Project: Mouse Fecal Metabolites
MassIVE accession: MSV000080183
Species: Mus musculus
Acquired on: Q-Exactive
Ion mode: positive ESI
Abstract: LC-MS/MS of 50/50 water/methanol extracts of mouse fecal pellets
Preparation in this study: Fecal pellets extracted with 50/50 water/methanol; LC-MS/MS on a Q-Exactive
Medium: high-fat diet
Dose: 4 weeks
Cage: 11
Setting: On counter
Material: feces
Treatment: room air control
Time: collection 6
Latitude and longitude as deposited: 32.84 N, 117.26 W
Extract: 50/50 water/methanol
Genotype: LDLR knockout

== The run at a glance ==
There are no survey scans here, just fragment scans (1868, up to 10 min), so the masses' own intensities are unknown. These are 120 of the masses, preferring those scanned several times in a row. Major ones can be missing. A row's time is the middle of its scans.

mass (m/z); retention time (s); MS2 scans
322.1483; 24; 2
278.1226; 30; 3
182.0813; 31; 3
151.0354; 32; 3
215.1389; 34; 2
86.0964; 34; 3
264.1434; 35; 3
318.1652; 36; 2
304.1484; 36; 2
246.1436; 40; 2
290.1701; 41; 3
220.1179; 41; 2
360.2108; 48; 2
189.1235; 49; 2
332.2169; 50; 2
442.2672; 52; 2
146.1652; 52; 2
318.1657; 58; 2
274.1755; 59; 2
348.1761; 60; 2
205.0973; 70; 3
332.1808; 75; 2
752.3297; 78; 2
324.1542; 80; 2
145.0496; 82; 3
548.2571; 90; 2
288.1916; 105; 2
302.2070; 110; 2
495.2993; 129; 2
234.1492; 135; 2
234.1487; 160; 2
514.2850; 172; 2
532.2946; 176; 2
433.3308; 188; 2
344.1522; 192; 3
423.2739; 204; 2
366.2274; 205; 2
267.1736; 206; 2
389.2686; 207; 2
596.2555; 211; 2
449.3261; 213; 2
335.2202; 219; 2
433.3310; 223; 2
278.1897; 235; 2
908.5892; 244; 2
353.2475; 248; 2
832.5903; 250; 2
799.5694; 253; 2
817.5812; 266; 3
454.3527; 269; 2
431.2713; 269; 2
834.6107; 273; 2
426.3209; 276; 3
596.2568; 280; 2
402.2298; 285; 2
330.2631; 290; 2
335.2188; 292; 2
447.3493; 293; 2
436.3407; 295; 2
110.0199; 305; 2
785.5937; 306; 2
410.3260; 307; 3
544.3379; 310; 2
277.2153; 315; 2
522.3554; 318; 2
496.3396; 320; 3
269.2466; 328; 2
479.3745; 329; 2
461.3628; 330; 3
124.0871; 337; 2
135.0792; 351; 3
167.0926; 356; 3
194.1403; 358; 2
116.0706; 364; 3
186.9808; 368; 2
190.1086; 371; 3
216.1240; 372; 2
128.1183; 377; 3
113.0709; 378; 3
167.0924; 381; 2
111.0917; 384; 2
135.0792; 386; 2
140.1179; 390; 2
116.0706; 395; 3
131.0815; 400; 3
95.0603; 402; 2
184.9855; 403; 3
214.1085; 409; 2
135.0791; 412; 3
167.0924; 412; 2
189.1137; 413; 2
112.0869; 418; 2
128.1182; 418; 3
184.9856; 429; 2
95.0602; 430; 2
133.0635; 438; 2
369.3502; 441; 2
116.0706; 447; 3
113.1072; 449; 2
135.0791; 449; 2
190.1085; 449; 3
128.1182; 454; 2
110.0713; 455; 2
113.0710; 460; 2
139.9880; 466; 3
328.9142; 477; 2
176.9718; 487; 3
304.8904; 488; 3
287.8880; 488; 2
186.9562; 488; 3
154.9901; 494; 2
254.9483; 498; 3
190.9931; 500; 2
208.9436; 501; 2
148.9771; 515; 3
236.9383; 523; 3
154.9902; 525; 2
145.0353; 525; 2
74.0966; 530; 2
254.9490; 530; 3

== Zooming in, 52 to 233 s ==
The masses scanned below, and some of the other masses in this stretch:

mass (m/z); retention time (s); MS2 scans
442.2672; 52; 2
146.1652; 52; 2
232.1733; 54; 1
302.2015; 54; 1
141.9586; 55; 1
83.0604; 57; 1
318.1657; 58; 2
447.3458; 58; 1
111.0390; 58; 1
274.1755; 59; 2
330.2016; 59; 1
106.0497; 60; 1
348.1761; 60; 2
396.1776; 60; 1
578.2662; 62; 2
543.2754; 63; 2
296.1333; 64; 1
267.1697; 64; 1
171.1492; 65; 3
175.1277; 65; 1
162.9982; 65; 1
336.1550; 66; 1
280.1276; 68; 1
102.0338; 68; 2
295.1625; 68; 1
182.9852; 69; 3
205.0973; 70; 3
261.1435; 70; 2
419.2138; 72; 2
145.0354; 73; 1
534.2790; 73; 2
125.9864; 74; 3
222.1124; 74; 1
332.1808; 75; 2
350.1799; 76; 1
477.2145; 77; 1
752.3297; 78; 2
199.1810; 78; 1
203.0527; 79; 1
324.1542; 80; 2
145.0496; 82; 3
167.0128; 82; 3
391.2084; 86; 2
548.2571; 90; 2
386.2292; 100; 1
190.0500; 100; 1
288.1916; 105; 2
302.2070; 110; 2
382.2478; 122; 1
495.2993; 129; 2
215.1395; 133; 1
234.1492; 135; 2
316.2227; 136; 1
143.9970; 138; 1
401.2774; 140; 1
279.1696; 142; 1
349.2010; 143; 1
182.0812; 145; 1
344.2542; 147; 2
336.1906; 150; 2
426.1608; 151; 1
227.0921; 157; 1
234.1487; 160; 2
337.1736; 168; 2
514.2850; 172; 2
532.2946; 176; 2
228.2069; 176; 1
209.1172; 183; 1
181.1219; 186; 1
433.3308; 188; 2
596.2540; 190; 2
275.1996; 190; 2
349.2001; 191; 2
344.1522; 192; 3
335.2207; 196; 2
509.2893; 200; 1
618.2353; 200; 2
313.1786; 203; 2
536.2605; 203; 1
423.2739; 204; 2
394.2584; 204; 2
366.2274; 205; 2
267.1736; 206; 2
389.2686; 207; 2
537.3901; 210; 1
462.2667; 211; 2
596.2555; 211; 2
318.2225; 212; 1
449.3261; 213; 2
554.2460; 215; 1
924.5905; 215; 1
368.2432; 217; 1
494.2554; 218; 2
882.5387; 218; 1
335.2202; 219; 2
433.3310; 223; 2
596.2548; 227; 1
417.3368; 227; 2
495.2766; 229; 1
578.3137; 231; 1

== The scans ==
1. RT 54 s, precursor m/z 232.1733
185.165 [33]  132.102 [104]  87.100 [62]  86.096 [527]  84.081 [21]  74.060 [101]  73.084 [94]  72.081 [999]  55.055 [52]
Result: C11H23N2O3+; most likely C11H22N2O3 as [M+H]+. No structure assigned. Class: Carboxylic acids and derivatives. What was isolated is the M+1 isotope of that ion.

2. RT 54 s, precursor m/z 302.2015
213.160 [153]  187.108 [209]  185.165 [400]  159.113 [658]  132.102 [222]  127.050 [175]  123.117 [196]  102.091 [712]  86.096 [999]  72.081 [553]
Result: Small ions: 123.117 C9H15+, 86.096 C5H12N+, 72.081 C4H10N+. Possible markers: 86.096 (leucine or isoleucine immonium).

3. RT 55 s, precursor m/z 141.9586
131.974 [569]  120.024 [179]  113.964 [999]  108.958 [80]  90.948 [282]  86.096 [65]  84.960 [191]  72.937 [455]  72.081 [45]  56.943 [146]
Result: Likely inorganic or metal-containing ion.

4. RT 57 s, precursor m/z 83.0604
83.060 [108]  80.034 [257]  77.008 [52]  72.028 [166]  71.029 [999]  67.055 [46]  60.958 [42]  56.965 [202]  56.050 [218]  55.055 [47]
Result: Best ion formula, uncertain: C4H7N2+. This spectrum alone may not be enough to confirm it. Much of the strong signal is not assigned to this ion.

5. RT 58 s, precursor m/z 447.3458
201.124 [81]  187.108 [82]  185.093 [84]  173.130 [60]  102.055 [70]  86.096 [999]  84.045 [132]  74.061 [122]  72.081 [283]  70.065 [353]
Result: Small ions: 102.055 C4H8NO2+, 86.096 C5H12N+, 84.045 C4H6NO+, 74.061 C3H8NO+, 72.081 C4H10N+, 70.065 C4H8N+. Possible markers: 86.096 (leucine or isoleucine immonium), 70.065 (proline immonium).

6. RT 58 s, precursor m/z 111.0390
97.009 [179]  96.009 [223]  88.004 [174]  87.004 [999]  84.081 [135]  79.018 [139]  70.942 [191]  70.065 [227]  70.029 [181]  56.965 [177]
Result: No annotation.

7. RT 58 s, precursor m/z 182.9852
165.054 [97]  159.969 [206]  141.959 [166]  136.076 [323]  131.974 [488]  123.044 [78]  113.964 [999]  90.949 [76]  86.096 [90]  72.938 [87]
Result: Probably not a sample metabolite as such: iron adduct ion, FeC5H7N2O2+.

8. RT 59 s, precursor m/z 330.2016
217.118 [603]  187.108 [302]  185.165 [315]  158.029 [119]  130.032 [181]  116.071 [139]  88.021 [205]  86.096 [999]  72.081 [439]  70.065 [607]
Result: C15H28N3O5+; most likely C15H27N3O5 as [M+H]+. No structure assigned.
Fragment ions:
217.118 = C9H17N2O4+ (C6H11NO lost)
187.108 = C8H15N2O3+ (C7H13NO2 lost)
185.165 = C10H21N2O+ (C5H7NO4 lost)
116.071 = C5H10NO2+
86.096 = C5H12N+
72.081 = C4H10N+
70.065 = C4H8N+

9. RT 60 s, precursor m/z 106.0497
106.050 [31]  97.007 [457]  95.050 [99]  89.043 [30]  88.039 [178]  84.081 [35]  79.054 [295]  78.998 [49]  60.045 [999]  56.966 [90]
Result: [M+H]+ of C3H7NO3, probably SERINE, NC(CO)C(=O)O. Class: Carboxylic acids and derivatives. This scan alone may not settle the call.
Possible structures for C3H7NO3 [M+H]+ (probability):
SERINE, NC(CO)C(=O)O: 79%
not listed: 21%
Fragment ions:
106.050 = precursor
88.039 = C3H6NO2+ (H2O lost)
60.045 = C2H6NO+ (CH2O2 lost)

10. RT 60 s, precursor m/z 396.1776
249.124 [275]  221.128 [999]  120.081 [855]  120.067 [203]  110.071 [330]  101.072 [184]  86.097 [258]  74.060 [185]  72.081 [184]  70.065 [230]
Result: Tentatively Thr-Phe-Glu, CC(O)C(N)C(=O)NC(Cc1ccccc1)C(=O)NC(CCC(=O)O)C(=O)O or a related isomer (C18H25N3O7, [M+H]+). This scan alone may not settle the call.
Fragment ions:
249.124 = C13H17N2O3+ (C5H9NO4 lost)
221.128 = C12H17N2O2+ (C6H9NO5 lost)
120.081 = C8H10N+
120.067 = C4H10NO3+
110.071 = C5H8N3+
101.072 = C4H9N2O+
86.097 = C5H12N+
74.060 = C3H8NO+
72.081 = C4H10N+
70.065 = C4H8N+

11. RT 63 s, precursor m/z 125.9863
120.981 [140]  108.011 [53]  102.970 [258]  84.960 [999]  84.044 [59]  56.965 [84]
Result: Probably not a sample metabolite as such: calcium adduct ion, CaC3H4NO2+.

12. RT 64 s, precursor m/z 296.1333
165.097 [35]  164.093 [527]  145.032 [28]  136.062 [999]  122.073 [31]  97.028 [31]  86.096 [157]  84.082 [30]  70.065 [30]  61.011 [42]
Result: Tentatively N6,N6-Dimethyladenosine, CN(C)c1ncnc2c1ncn2C1OC(CO)C(O)C1O or a related isomer (C12H17N5O4, [M+H]+). Class: Purine nucleosides.
Fragment ions:
164.093 = C7H10N5+ (C5H8O4 lost)
136.062 = C5H6N5+ (C7H12O4 lost)
86.096 = C5H12N+

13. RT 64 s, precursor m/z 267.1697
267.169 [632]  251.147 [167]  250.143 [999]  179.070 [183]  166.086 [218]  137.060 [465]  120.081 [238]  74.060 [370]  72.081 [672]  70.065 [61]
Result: Tentatively COc1cc(CCC(=O)NCCCCN)ccc1O (C14H22N2O3, [M+H]+). Class: Phenols.
Possible structures for C14H22N2O3 [M+H]+ (probability):
COc1cc(CCC(=O)NCCCCN)ccc1O: 51%
COc1ccc(CCC(=O)NCCCCN)cc1O (in silico): 4%
not listed: 45%
Fragment ions:
267.169 = precursor
250.143 = C14H20NO3+ (NH3 lost)
179.070 = C10H11O3+ (C4H12N2 lost)
166.086 = C9H12NO2+ (C5H11NO lost)
137.060 = C8H9O2+ (C6H14N2O lost)
120.081 = C8H10N+ (C6H13NO3 lost)
74.060 = C3H8NO+ (C11H15NO2 lost)
72.081 = C4H10N+ (C10H13NO3 lost)
70.065 = C4H8N+ (C10H15NO3 lost)

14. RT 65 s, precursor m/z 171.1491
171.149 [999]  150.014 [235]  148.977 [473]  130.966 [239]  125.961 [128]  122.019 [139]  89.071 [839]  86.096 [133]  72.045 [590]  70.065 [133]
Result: Tentatively 3-Cyclohexyl-1,1-dimethylurea, CN(C)C(=O)NC1CCCCC1 or a related isomer (C9H18N2O, [M+H]+).
Possible structures for C9H18N2O [M+H]+ (probability):
3-Cyclohexyl-1,1-dimethylurea, CN(C)C(=O)NC1CCCCC1: 39%
not listed: 61%
Fragment ions:
171.149 = precursor
89.071 = C3H9N2O+ (C6H10 lost)
86.096 = C5H12N+ (C4H7NO lost)
72.045 = C3H6NO+ (C6H13N lost)
70.065 = C4H8N+ (C5H11NO lost)

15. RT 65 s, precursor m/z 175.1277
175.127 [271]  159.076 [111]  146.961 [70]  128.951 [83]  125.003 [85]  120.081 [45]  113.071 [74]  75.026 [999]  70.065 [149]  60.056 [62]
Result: Best ion formula, uncertain: C8H19N2S+.
Fragment ions:
175.127 = precursor
75.026 = C3H7S+ (C5H12N2 lost)
70.065 = C4H8N+ (C4H11NS lost)

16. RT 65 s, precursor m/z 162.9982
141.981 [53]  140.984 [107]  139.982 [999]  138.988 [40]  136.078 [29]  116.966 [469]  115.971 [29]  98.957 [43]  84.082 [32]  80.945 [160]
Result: Likely inorganic or metal-containing ion.

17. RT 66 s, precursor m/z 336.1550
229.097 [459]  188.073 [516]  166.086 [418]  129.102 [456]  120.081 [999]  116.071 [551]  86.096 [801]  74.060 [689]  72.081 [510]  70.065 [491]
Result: Best ion formula, uncertain: C16H22N3O5+.
Fragment ions:
229.097 = C13H13N2O2+ (C3H9NO3 lost)
166.086 = C9H12NO2+ (C7H10N2O3 lost)
129.102 = C6H13N2O+
120.081 = C8H10N+
116.071 = C5H10NO2+
86.096 = C5H12N+
74.060 = C3H8NO+
72.081 = C4H10N+
70.065 = C4H8N+

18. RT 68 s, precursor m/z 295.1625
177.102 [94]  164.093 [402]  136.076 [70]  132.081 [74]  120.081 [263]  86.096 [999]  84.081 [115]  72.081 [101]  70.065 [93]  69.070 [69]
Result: C15H23N2O4+; most likely C15H22N2O4 as [M+H]+. No structure assigned.
Possible structures for C15H22N2O4 [M+H]+ (probability):
Ile-Tyr, CCC(C)C(N)C(=O)NC(Cc1ccc(O)cc1)C(=O)O: 27%
H-Leu-Tyr-OH, CC(C)CC(N)C(=O)NC(Cc1ccc(O)cc1)C(=O)O: 11%
not listed: 62%
Fragment ions:
177.102 = C10H13N2O+ (C5H10O3 lost)
164.093 = C6H14NO4+ (C9H9N lost)
136.076 = C8H10NO+ (C7H13NO3 lost)
132.081 = C9H10N+ (C6H13NO4 lost)
120.081 = C8H10N+ (C7H13NO4 lost)
86.096 = C5H12N+
84.081 = C5H10N+
72.081 = C4H10N+
70.065 = C4H8N+
69.070 = C5H9+

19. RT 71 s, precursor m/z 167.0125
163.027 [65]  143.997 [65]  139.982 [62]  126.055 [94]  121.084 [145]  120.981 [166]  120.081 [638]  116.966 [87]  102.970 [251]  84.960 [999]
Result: Probably not a sample metabolite as such: calcium adduct ion, CaC5H7N2O2+.

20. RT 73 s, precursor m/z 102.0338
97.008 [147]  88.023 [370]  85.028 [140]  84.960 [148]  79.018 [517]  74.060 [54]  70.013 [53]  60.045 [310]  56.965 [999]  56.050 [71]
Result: Unknown.

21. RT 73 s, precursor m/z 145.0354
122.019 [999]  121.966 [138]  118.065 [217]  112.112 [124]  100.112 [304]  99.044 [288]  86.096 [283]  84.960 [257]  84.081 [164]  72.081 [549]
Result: Unknown.

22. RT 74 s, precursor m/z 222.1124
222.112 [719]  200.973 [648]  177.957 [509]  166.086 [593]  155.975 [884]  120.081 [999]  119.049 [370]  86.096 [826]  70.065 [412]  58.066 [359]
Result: C12H16NO3+; most likely C12H15NO3 as [M+H]+. No structure assigned.
Possible structures for C12H15NO3 [M+H]+ (probability):
3-phenyl-2-(propanoylamino)propanoic acid, CCC(=O)NC(Cc1ccccc1)C(=O)O: 19%
not listed: 81%
Fragment ions:
222.112 = precursor
166.086 = C9H12NO2+ (C3H4O lost)
120.081 = C8H10N+ (C4H6O3 lost)
119.049 = C8H7O+ (C4H9NO2 lost)
86.096 = C5H12N+ (C7H4O3 lost)
70.065 = C4H8N+ (C8H8O3 lost)
58.066 = C3H8N+ (C9H8O3 lost)

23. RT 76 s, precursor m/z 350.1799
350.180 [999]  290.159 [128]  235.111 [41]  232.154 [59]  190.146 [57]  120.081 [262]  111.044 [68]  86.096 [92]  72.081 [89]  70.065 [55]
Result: Best ion formula, uncertain: C15H28NO8+.
Fragment ions:
350.180 = precursor
290.159 = C13H24NO6+ (C2H4O2 lost)
232.154 = C11H22NO4+ (C4H6O4 lost)
120.081 = C8H10N+
111.044 = C6H7O2+
86.096 = C5H12N+
72.081 = C4H10N+
70.065 = C4H8N+

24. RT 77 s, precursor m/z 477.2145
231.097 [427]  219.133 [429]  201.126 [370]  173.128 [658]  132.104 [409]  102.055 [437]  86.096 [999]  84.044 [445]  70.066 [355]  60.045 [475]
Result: Best ion formula, uncertain: C19H33N4O10+. This scan alone may not settle the call.
Fragment ions:
231.097 = C9H15N2O5+
219.133 = C9H19N2O4+
173.128 = C8H17N2O2+
102.055 = C4H8NO2+
86.096 = C5H12N+
84.044 = C4H6NO+
70.066 = C4H8N+
60.045 = C2H6NO+

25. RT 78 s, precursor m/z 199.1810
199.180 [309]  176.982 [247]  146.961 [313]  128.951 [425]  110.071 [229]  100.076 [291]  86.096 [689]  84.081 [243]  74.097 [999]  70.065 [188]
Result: C11H23N2O+; most likely C11H22N2O as [M+H]+. No structure assigned.
Possible structures for C11H22N2O [M+H]+ (probability):
3-cyclohexyl-1,1-diethylurea, CCN(CC)C(=O)NC1CCCCC1: 28%
3-(cyclopentylmethyl)-1,1-diethylurea, CCN(CC)C(=O)NCC1CCCC1: 3%
not listed: 69%
Fragment ions:
199.180 = precursor
100.076 = C5H10NO+ (C6H13N lost)
86.096 = C5H12N+ (C6H11NO lost)
84.081 = C5H10N+ (C6H13NO lost)
74.097 = C4H12N+ (C7H11NO lost)
70.065 = C4H8N+ (C7H15NO lost)

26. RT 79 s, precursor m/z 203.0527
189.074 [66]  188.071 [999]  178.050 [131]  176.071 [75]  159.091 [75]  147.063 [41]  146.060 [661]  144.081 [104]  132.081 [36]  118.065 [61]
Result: Probably not a sample metabolite as such: calcium adduct ion, CaC6H15N2OS+.

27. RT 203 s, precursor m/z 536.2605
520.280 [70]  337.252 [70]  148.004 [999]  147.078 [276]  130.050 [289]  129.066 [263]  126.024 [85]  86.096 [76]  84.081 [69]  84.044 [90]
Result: C26H43NNaO7S+; most likely C26H43NO7S as [M+Na]+. No structure assigned. This scan alone may not settle the call.
Fragment ions:
147.078 = C8H12NaO+
130.050 = C5H8NO3+
86.096 = C5H12N+
84.081 = C5H10N+
84.044 = C4H6NO+

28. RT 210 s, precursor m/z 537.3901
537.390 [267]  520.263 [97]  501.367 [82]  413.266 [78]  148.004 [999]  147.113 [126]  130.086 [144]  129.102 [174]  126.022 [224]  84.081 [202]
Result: Likely Lys-CA, CC(CCC(=O)NC(CCCCN)C(=O)O)C1CCC2C3C(O)CC4CC(O)CCC4(C)C3CC(O)C12C or a close isomer (C30H52N2O6, [M+H]+).
Possible structures for C30H52N2O6 [M+H]+ (probability):
Lys-CA, CC(CCC(=O)NC(CCCCN)C(=O)O)C1CCC2C3C(O)CC4CC(O)CCC4(C)C3CC(O)C12C: 30%
not listed: 70%
Fragment ions:
537.390 = precursor
501.367 = C30H49N2O4+ (2 H2O lost)
413.266 = C21H37N2O6+ (C9H16 lost)
147.113 = C6H15N2O2+
130.086 = C6H12NO2+
129.102 = C6H13N2O+
84.081 = C5H10N+

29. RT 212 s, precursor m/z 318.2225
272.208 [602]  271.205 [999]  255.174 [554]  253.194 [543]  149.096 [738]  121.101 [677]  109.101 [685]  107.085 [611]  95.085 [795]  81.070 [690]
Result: Small ions: 121.101 C9H13+, 109.101 C8H13+, 107.085 C8H11+, 95.085 C7H11+, 81.070 C6H9+.

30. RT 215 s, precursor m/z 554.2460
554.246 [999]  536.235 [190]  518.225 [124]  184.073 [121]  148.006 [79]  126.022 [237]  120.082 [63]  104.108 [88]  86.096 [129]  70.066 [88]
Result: Losses from the precursor: H2O to 536.235, 2 H2O to 518.225. Small ions: 104.108 C5H14NO+, 86.096 C5H12N+, 70.066 C4H8N+. Possible markers: 104.108 (choline), 70.066 (proline immonium).

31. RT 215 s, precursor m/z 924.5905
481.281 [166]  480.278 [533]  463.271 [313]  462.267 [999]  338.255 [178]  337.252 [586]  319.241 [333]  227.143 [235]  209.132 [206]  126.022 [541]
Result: Unassigned.

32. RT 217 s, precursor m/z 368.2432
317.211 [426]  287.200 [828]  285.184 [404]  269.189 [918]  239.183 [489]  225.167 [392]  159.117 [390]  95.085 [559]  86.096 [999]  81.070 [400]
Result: Best ion formula, uncertain: C20H34NO5+.

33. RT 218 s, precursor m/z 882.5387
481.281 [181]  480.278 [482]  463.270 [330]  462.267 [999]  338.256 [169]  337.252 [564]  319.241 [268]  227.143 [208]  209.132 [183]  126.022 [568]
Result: Unassigned.

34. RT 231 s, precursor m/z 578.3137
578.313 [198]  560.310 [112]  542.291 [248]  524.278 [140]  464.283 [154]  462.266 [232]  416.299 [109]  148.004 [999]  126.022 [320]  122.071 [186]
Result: Best ion formula, uncertain: C29H49NNaO7S+. Class: Steroids and steroid derivatives.
Fragment ions:
578.313 = precursor
126.022 = C2H8NO3S+

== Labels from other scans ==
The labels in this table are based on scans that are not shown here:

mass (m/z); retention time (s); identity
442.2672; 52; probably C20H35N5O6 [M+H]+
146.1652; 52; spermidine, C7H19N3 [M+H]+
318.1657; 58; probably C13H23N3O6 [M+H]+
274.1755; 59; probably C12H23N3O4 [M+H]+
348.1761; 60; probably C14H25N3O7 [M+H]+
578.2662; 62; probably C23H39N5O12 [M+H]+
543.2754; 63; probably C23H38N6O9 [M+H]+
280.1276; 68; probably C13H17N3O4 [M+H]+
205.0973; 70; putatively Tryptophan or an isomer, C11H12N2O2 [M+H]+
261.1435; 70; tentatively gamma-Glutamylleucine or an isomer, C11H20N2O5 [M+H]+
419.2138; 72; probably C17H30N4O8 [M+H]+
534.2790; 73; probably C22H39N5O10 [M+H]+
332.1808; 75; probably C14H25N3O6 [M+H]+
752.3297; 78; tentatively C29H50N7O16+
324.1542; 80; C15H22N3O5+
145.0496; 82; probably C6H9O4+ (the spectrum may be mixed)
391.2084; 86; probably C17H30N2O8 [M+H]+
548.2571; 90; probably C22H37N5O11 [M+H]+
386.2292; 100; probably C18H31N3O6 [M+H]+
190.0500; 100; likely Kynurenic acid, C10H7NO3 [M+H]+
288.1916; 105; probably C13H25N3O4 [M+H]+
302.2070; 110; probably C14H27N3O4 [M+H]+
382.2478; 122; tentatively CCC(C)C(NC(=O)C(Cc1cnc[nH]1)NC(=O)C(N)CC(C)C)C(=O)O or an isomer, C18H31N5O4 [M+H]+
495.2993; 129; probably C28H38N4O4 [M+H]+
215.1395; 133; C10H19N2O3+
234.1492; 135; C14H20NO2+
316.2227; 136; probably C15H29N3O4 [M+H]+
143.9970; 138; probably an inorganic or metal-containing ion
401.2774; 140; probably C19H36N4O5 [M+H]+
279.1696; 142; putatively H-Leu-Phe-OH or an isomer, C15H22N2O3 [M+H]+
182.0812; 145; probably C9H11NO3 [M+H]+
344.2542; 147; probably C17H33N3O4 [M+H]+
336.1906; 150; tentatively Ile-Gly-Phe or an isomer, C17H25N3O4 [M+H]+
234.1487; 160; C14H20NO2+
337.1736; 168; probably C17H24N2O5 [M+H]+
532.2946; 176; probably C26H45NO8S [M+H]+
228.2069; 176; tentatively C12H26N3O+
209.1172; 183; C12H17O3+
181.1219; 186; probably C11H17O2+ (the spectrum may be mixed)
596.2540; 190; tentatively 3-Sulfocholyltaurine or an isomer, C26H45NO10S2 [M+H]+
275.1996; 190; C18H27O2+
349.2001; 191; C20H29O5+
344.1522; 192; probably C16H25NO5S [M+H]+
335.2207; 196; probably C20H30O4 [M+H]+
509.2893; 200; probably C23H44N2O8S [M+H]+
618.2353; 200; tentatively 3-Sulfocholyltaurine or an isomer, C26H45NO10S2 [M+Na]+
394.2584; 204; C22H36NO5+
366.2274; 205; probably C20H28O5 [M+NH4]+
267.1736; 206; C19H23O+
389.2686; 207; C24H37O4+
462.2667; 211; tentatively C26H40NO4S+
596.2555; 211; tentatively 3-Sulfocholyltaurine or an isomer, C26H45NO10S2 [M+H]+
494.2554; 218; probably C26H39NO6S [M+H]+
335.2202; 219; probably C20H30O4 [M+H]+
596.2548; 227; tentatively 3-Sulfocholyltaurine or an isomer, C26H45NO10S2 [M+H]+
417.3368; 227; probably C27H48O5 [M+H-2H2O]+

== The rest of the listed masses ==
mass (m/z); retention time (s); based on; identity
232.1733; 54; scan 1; perhaps an isotope peak of C11H23N2O3+
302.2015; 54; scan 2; not assigned
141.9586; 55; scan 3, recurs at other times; probably an inorganic or metal-containing ion (perhaps background, or a peak's tail)
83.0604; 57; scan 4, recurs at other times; tentatively C4H7N2+ (the spectrum may be mixed) (perhaps background, or a peak's tail)
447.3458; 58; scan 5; not assigned
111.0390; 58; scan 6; not assigned
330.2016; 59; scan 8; probably C15H27N3O5 [M+H]+
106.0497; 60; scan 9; likely SERINE, C3H7NO3 [M+H]+
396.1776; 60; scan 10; tentatively Thr-Phe-Glu or an isomer, C18H25N3O7 [M+H]+
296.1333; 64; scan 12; tentatively N6,N6-Dimethyladenosine or an isomer, C12H17N5O4 [M+H]+
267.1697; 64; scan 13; tentatively COc1cc(CCC(=O)NCCCCN)ccc1O, C14H22N2O3 [M+H]+
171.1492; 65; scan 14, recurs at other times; tentatively 3-Cyclohexyl-1,1-dimethylurea or an isomer, C9H18N2O [M+H]+ (perhaps background, or a peak's tail)
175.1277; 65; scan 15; tentatively C8H19N2S+
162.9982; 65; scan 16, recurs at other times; probably an inorganic or metal-containing ion (perhaps background, or a peak's tail)
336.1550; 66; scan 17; tentatively C16H22N3O5+
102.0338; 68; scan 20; not assigned
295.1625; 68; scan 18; probably C15H22N2O4 [M+H]+
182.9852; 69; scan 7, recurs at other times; probably an iron adduct ion (perhaps background, or a peak's tail)
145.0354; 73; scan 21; not assigned
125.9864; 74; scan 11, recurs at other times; probably a calcium adduct ion (perhaps background, or a peak's tail)
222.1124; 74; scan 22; probably C12H15NO3 [M+H]+
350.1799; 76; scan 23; tentatively C15H28NO8+
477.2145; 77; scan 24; tentatively C19H33N4O10+
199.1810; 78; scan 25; probably C11H22N2O [M+H]+
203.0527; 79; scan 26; probably a calcium adduct ion
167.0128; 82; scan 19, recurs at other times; probably a calcium adduct ion (perhaps background, or a peak's tail)
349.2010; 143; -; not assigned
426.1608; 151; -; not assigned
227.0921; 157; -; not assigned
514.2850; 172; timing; probably [M+H-H2O]+ of the molecule that gives 532.2946 (C26H45NO8S)
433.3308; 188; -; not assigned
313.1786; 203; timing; probably [M+H-2H2O]+ of the molecule that gives 366.2274 (C20H28O5)
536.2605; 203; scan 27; probably C26H43NO7S [M+Na]+
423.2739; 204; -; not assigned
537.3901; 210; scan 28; likely Lys-CA or an isomer, C30H52N2O6 [M+H]+
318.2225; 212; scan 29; not assigned
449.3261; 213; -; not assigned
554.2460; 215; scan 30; not assigned
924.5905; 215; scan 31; not assigned
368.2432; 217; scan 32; tentatively C20H34NO5+
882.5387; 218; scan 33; not assigned
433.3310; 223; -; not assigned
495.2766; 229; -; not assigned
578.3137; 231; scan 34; tentatively C29H49NNaO7S+

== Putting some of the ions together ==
- At 176 s, 2 masses probably come from one molecule, C26H45NO8S: 532.2946 [M+H]+ and 514.2850 [M+H-H2O]+.
- At 205 s, 2 masses probably come from one molecule, C20H28O5: 366.2274 [M+NH4]+ and 313.1786 [M+H-2H2O]+.